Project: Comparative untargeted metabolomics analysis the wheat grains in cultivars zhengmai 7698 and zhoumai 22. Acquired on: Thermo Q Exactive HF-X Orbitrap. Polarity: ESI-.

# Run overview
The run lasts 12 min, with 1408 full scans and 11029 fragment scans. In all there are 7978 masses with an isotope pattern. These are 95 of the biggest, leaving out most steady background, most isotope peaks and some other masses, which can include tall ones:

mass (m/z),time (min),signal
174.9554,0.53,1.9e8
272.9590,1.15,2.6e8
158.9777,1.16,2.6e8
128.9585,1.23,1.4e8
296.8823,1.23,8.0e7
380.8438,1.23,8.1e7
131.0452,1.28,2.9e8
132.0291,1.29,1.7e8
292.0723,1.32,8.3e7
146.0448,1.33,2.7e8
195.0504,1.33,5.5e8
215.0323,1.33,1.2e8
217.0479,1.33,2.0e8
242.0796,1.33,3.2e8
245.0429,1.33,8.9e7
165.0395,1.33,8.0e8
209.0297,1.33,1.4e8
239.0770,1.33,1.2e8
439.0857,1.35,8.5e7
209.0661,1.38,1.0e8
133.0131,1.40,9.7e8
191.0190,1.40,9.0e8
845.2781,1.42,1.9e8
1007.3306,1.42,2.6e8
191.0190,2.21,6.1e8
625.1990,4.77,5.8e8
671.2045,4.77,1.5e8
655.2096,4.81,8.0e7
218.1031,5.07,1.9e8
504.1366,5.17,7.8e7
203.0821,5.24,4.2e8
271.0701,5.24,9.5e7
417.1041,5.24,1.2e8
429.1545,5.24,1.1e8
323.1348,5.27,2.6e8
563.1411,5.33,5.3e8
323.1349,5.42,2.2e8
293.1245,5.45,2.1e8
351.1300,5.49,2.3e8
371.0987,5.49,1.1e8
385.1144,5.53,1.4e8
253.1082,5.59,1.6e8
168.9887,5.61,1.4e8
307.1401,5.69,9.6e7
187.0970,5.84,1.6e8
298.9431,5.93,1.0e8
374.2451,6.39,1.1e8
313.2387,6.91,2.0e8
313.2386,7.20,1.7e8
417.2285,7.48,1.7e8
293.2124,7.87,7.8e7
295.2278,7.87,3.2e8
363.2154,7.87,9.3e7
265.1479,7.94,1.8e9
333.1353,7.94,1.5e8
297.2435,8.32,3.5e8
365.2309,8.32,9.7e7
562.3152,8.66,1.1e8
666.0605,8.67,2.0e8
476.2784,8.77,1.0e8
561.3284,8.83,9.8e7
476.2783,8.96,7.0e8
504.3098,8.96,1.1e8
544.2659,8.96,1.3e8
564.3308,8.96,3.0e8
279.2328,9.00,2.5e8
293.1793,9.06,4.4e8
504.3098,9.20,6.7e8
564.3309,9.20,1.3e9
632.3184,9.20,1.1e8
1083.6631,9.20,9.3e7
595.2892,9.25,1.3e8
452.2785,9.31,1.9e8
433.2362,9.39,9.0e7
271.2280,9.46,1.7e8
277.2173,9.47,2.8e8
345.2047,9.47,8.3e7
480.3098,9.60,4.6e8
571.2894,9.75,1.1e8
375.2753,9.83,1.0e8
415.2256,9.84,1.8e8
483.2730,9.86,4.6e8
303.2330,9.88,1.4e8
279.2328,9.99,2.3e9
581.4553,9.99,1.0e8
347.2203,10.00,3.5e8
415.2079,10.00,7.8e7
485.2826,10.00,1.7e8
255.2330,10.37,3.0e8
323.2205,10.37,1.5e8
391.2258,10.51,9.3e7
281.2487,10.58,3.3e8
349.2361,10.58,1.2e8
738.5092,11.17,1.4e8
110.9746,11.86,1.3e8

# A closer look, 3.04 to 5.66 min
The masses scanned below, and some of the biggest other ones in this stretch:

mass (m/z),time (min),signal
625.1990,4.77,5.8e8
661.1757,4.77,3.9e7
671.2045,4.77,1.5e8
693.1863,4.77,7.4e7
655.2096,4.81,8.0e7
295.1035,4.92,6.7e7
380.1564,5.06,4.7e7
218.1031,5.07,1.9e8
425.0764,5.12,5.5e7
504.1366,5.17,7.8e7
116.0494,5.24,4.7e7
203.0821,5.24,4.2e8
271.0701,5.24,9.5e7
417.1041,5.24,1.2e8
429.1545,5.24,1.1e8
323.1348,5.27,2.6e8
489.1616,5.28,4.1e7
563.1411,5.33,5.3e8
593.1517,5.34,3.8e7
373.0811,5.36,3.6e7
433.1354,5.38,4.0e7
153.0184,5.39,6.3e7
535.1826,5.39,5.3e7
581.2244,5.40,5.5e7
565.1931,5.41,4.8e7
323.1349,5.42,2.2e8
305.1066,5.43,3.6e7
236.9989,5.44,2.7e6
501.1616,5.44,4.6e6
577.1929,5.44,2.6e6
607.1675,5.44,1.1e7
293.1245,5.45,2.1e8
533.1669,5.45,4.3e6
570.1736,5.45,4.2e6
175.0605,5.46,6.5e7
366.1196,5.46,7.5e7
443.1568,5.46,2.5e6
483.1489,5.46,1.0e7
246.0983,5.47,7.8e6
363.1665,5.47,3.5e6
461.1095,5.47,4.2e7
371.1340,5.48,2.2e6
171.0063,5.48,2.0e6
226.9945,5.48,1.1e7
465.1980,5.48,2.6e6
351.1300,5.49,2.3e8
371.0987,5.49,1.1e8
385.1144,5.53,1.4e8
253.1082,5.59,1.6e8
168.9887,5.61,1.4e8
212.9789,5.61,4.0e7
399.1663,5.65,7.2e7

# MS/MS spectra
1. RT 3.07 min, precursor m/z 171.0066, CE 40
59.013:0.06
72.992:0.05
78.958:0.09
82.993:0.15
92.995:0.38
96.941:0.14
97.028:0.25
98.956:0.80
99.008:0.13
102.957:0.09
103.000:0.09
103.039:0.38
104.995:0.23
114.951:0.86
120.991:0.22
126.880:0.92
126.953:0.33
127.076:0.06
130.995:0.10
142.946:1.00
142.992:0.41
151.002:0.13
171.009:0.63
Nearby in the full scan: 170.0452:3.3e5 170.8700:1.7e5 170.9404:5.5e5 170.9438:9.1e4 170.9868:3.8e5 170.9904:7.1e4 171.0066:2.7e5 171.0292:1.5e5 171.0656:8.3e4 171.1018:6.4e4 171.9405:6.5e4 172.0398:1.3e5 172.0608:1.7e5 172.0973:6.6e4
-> No confident formula. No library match. The spectrum may be mixed.

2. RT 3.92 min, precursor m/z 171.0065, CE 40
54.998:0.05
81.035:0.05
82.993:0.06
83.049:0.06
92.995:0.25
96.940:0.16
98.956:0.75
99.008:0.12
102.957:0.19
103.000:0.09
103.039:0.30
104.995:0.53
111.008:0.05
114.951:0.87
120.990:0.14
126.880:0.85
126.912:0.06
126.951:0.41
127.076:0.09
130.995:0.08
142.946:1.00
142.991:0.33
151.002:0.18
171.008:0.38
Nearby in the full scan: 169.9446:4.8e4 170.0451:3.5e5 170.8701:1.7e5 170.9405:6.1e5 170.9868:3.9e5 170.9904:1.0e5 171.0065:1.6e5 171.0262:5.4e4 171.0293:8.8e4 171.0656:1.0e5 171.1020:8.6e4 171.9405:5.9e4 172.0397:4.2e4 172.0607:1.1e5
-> Best ion formula, uncertain: C3H8O6P-. The call may need more than this one scan. Some main peaks are unassigned, so the spectrum may be mixed. The spectrum may be mixed.

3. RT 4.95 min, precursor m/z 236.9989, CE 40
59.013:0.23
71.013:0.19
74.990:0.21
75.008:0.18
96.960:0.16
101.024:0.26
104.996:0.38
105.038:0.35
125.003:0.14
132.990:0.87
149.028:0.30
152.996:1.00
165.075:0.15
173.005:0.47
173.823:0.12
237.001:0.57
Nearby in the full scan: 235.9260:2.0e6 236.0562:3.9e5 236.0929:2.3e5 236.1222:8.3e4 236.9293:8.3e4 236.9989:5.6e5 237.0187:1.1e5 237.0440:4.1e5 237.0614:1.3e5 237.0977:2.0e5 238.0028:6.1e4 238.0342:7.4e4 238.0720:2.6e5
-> No confident formula. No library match. The spectrum may be mixed.

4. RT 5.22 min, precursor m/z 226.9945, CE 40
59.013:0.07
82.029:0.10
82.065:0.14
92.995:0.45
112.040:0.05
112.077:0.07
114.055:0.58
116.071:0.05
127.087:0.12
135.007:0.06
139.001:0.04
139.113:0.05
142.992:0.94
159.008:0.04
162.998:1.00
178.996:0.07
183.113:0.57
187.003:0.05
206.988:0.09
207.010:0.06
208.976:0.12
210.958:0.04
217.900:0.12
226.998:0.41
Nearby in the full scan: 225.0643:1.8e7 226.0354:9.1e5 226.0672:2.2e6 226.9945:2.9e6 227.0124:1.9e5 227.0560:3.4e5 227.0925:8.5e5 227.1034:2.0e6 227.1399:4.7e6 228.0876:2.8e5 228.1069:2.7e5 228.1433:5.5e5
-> Ion formula C5H2F7O2-; adduct and structure open.
Assigned peaks: 92.995 C3F3-; 142.992 C4F5-; 162.998 C4HF6-; 206.988 C5HF6O2-

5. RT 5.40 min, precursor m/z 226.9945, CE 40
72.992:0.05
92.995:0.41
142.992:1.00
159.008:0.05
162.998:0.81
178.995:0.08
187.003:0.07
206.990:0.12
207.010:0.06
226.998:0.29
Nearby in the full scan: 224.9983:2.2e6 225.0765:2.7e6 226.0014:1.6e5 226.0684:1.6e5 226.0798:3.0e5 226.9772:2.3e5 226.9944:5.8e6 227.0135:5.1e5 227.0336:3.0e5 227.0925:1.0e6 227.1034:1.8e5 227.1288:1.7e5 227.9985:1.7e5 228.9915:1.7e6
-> Ion formula C5H2F7O2-; adduct and structure open.
Assigned peaks: 92.995 C3F3-; 142.992 C4F5-; 162.998 C4HF6-

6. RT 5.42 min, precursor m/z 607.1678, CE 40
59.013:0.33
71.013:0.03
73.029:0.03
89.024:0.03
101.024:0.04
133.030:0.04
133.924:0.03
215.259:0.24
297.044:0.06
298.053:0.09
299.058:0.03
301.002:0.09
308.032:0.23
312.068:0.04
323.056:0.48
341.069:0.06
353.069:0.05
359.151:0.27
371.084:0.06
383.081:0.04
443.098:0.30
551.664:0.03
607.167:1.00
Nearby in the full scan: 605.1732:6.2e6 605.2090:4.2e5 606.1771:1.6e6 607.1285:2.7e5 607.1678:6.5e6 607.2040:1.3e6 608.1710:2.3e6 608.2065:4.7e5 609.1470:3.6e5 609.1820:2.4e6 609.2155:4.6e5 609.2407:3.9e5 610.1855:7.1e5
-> No confident formula. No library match.

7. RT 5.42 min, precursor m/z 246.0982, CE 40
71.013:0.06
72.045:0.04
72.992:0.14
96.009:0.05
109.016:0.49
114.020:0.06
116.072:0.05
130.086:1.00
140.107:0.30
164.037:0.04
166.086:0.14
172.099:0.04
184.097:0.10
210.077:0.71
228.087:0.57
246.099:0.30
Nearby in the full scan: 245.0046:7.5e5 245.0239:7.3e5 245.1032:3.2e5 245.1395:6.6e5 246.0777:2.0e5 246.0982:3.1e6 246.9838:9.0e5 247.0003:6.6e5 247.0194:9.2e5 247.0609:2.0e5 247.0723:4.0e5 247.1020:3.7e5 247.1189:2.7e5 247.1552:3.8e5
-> Ion formula C10H16NO6-; adduct and structure open. Class: Carboxylic acids and derivatives.
Assigned peaks: 71.013 C3H3O2-; 72.045 C3H6NO-; 72.992 C2HO3-; 96.009 C4H2NO2-; 109.016 C5H3NO2-•; 114.020 C4H4NO3-; 130.086 C6H12NO2-; 140.107 C8H14NO-; 166.086 C9H12NO2-; 184.097 C9H14NO3-; 210.077 C10H12NO4-; 246.099 precursor

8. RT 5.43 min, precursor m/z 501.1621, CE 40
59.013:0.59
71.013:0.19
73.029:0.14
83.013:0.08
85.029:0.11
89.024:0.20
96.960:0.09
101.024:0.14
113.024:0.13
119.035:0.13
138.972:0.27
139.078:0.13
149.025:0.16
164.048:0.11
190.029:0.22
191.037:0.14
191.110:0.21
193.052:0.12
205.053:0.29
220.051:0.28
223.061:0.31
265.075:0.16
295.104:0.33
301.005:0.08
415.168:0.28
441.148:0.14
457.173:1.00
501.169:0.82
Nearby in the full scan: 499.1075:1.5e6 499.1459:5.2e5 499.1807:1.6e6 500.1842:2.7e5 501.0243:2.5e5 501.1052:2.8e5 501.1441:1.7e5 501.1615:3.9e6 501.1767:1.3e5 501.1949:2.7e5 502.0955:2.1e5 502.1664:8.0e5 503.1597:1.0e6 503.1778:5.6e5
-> No confident formula. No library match.

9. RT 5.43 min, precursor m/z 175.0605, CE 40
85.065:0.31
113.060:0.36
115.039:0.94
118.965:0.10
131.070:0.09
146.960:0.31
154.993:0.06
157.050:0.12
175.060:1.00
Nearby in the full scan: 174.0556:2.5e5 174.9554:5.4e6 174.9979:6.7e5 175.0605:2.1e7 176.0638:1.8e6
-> [M-H]- of 2-Isopropylmalic acid (C7H12O5); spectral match. CC(C)C(O)(CC(=O)O)C(=O)O.
Assigned peaks: 85.065 C5H9O-; 113.060 C6H9O2-; 115.039 C5H7O3- (piece *C(O)(C(=O)O)C(C)C); 131.070 C6H11O3-; 157.050 C7H9O4-; 175.060 precursor

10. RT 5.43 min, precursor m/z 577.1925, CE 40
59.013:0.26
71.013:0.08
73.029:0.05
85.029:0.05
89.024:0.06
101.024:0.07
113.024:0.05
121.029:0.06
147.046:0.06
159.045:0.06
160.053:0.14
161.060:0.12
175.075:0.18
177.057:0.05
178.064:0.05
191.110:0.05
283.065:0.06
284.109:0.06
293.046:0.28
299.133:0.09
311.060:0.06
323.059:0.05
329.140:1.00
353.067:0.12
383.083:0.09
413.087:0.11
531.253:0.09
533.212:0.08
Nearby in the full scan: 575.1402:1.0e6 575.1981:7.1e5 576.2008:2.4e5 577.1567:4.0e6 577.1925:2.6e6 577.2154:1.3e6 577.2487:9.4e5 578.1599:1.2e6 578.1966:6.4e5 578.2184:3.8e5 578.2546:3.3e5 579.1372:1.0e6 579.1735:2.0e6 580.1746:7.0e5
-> Best ion formula, uncertain: C28H33O13-. The spectrum may be mixed.

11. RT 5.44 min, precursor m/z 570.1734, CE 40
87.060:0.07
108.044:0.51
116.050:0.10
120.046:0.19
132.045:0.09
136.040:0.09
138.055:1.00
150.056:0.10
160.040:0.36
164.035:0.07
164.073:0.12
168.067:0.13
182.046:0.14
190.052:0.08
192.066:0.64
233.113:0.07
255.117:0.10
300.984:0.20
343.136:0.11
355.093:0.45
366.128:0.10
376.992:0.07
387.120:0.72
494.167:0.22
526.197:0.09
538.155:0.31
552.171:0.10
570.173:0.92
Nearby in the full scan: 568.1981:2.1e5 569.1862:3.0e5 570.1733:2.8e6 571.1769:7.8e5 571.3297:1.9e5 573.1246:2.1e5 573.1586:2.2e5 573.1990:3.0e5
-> No confident formula. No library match.

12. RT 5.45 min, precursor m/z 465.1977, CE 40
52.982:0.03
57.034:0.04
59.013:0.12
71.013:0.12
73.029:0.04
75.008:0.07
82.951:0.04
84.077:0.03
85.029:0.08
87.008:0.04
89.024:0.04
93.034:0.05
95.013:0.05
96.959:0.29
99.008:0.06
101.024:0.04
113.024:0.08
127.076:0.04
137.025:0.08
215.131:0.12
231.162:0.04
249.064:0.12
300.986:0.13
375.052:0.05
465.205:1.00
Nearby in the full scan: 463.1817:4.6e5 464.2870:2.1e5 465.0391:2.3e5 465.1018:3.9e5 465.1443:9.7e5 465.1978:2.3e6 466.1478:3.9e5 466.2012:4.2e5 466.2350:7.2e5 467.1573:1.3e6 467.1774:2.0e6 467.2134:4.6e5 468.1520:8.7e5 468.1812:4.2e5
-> No confident formula. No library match.

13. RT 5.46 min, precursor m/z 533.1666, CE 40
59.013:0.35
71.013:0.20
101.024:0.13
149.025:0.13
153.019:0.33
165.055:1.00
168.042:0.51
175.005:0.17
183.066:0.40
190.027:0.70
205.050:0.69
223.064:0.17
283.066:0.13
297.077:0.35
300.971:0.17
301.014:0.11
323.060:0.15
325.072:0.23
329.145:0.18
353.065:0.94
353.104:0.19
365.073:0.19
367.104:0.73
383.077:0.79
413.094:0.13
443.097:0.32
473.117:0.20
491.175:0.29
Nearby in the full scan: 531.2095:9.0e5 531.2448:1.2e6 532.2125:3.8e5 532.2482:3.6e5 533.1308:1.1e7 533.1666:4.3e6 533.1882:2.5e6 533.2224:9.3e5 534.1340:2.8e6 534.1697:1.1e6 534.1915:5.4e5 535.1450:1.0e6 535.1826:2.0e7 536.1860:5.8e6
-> Likely formula C26H30O12 ([M-H]-, ion C26H29O12-). The spectrum may be mixed.

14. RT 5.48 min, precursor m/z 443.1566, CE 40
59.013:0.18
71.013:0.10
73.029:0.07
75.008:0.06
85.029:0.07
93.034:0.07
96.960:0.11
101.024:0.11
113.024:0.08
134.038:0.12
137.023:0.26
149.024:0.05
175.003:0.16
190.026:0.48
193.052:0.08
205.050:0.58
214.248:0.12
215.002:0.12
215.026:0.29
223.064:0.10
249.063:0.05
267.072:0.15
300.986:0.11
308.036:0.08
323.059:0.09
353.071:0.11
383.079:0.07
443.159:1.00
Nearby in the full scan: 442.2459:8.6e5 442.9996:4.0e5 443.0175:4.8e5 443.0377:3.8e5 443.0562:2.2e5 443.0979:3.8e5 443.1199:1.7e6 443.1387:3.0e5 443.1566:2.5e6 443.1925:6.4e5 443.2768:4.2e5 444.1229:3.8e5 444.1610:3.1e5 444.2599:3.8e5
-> No confident formula. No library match. The spectrum may be mixed.

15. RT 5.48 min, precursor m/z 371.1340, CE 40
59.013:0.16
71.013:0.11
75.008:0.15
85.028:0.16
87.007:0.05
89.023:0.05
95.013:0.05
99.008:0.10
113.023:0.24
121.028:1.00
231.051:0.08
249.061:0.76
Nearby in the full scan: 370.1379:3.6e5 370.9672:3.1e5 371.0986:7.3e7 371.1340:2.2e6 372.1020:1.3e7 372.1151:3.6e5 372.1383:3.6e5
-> Ion formula C17H23O9-; adduct and structure open. This scan alone may not settle the call. The spectrum may be mixed.
Assigned peaks: 59.013 C2H3O2-; 71.013 C3H3O2-; 75.008 C2H3O3-; 85.028 C4H5O2-; 87.007 C3H3O3-; 89.023 C3H5O3-; 95.013 C5H3O2-; 99.008 C4H3O3-; 113.023 C5H5O3-; 121.028 C7H5O2-

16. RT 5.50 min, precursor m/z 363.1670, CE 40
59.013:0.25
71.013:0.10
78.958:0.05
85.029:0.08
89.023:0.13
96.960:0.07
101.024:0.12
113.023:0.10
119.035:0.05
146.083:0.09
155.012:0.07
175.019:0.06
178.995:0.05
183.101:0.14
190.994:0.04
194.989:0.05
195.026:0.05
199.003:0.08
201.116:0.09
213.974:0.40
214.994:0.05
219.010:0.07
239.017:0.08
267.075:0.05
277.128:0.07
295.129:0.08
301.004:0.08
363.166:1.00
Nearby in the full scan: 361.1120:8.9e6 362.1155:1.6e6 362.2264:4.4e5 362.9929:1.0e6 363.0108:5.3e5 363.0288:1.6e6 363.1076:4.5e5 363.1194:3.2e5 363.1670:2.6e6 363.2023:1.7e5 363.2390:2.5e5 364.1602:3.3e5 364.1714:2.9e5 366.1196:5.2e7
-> Losses from the precursor: C6H12O6 to 183.101. No confident formula. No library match. The spectrum may be mixed.

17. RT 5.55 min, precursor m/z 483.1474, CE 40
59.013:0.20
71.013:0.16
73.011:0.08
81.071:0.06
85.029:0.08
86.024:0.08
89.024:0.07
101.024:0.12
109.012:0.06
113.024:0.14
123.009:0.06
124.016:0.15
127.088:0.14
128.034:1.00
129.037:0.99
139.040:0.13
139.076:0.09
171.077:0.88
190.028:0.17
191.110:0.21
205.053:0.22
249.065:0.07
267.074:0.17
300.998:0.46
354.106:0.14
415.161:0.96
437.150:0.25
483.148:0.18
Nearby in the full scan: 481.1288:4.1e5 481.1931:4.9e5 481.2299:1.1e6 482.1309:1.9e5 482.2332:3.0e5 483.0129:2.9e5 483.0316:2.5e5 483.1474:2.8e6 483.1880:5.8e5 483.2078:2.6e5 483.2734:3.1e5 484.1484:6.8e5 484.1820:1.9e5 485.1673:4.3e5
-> No confident formula. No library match.

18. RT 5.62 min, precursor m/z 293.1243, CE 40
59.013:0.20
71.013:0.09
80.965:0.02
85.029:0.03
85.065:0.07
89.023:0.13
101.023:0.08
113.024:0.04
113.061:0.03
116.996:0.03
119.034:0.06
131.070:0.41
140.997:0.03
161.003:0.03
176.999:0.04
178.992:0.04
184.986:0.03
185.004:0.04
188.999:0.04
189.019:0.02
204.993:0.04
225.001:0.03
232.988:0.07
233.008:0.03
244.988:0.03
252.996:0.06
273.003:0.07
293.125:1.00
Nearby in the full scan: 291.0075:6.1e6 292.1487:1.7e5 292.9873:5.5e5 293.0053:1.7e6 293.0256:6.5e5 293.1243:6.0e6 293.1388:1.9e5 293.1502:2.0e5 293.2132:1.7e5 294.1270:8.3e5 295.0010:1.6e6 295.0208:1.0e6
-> Losses from the precursor: C6H10O5 to 131.070. No confident formula. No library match.

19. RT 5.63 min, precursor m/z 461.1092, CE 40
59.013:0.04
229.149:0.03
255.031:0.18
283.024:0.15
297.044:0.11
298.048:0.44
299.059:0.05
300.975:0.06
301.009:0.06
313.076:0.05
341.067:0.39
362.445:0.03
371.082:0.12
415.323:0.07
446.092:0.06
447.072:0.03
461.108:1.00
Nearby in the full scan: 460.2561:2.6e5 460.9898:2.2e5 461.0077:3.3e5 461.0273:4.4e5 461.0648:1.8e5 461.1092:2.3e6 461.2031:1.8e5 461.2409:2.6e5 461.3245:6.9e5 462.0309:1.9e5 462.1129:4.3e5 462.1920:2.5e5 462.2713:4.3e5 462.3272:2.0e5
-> Ion formula C22H21O11-; adduct and structure open. The spectrum may be mixed.

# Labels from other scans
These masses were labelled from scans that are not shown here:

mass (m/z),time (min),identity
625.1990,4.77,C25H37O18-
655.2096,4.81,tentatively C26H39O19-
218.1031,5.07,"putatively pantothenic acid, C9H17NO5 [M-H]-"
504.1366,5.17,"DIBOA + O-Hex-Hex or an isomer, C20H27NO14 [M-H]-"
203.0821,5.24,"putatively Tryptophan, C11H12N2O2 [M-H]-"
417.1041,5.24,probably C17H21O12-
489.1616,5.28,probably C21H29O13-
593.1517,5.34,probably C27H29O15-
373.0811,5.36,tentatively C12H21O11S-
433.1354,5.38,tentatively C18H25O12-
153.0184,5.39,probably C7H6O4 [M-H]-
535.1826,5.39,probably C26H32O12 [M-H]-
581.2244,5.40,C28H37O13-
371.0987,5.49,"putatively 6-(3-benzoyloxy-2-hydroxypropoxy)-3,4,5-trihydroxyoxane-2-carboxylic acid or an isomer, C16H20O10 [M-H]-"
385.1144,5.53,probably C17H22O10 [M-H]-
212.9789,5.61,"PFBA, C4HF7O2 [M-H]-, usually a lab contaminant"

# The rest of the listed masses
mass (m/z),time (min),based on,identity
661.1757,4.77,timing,probably [M+Cl]- of the molecule that gives 625.1990 (C25H38O18)
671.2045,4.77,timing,probably [M+HCOO]- of the molecule that gives 625.1990 (C25H38O18)
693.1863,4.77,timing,probably [M-H+HCOONa]- of the molecule that gives 625.1990 (C25H38O18)
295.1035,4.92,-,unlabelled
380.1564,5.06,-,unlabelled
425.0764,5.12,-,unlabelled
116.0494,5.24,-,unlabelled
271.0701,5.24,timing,probably [M-H+HCOONa]- of the molecule that gives 203.0821 (putatively Tryptophan)
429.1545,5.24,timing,probably [2M+Na-2H]- of the molecule that gives 203.0821 (putatively Tryptophan)
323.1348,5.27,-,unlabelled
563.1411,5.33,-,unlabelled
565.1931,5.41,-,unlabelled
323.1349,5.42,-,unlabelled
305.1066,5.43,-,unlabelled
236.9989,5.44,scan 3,unlabelled
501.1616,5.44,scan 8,unlabelled
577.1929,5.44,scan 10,tentatively C28H33O13- (the spectrum may be mixed)
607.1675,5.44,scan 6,unlabelled
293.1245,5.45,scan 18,unlabelled
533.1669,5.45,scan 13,probably C26H30O12 [M-H]- (the spectrum may be mixed)
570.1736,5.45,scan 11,unlabelled
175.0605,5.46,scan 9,"putatively 2-Isopropylmalic acid, C7H12O5 [M-H]-"
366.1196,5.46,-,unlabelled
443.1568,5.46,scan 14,unlabelled
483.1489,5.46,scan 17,unlabelled
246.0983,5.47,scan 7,C10H16NO6-
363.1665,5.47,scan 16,unlabelled
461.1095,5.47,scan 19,probably C22H21O11- (the spectrum may be mixed)
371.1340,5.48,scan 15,probably C17H23O9- (the spectrum may be mixed)
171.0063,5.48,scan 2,tentatively C3H8O6P- (the spectrum may be mixed)
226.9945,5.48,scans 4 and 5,C5H2F7O2-
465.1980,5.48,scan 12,unlabelled
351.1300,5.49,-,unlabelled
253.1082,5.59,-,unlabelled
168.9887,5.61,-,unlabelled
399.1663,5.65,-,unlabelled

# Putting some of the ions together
- At 4.77 min, 4 masses probably come from one molecule, C25H38O18: 625.1990 [M-H]-, 671.2045 [M+HCOO]-, 661.1757 [M+Cl]- and 693.1863 [M-H+HCOONa]-.
- At 5.24 min, 3 masses probably come from one molecule, putatively Tryptophan (C11H12N2O2): 203.0821 [M-H]-, 271.0701 [M-H+HCOONa]- and 429.1545 [2M+Na-2H]-.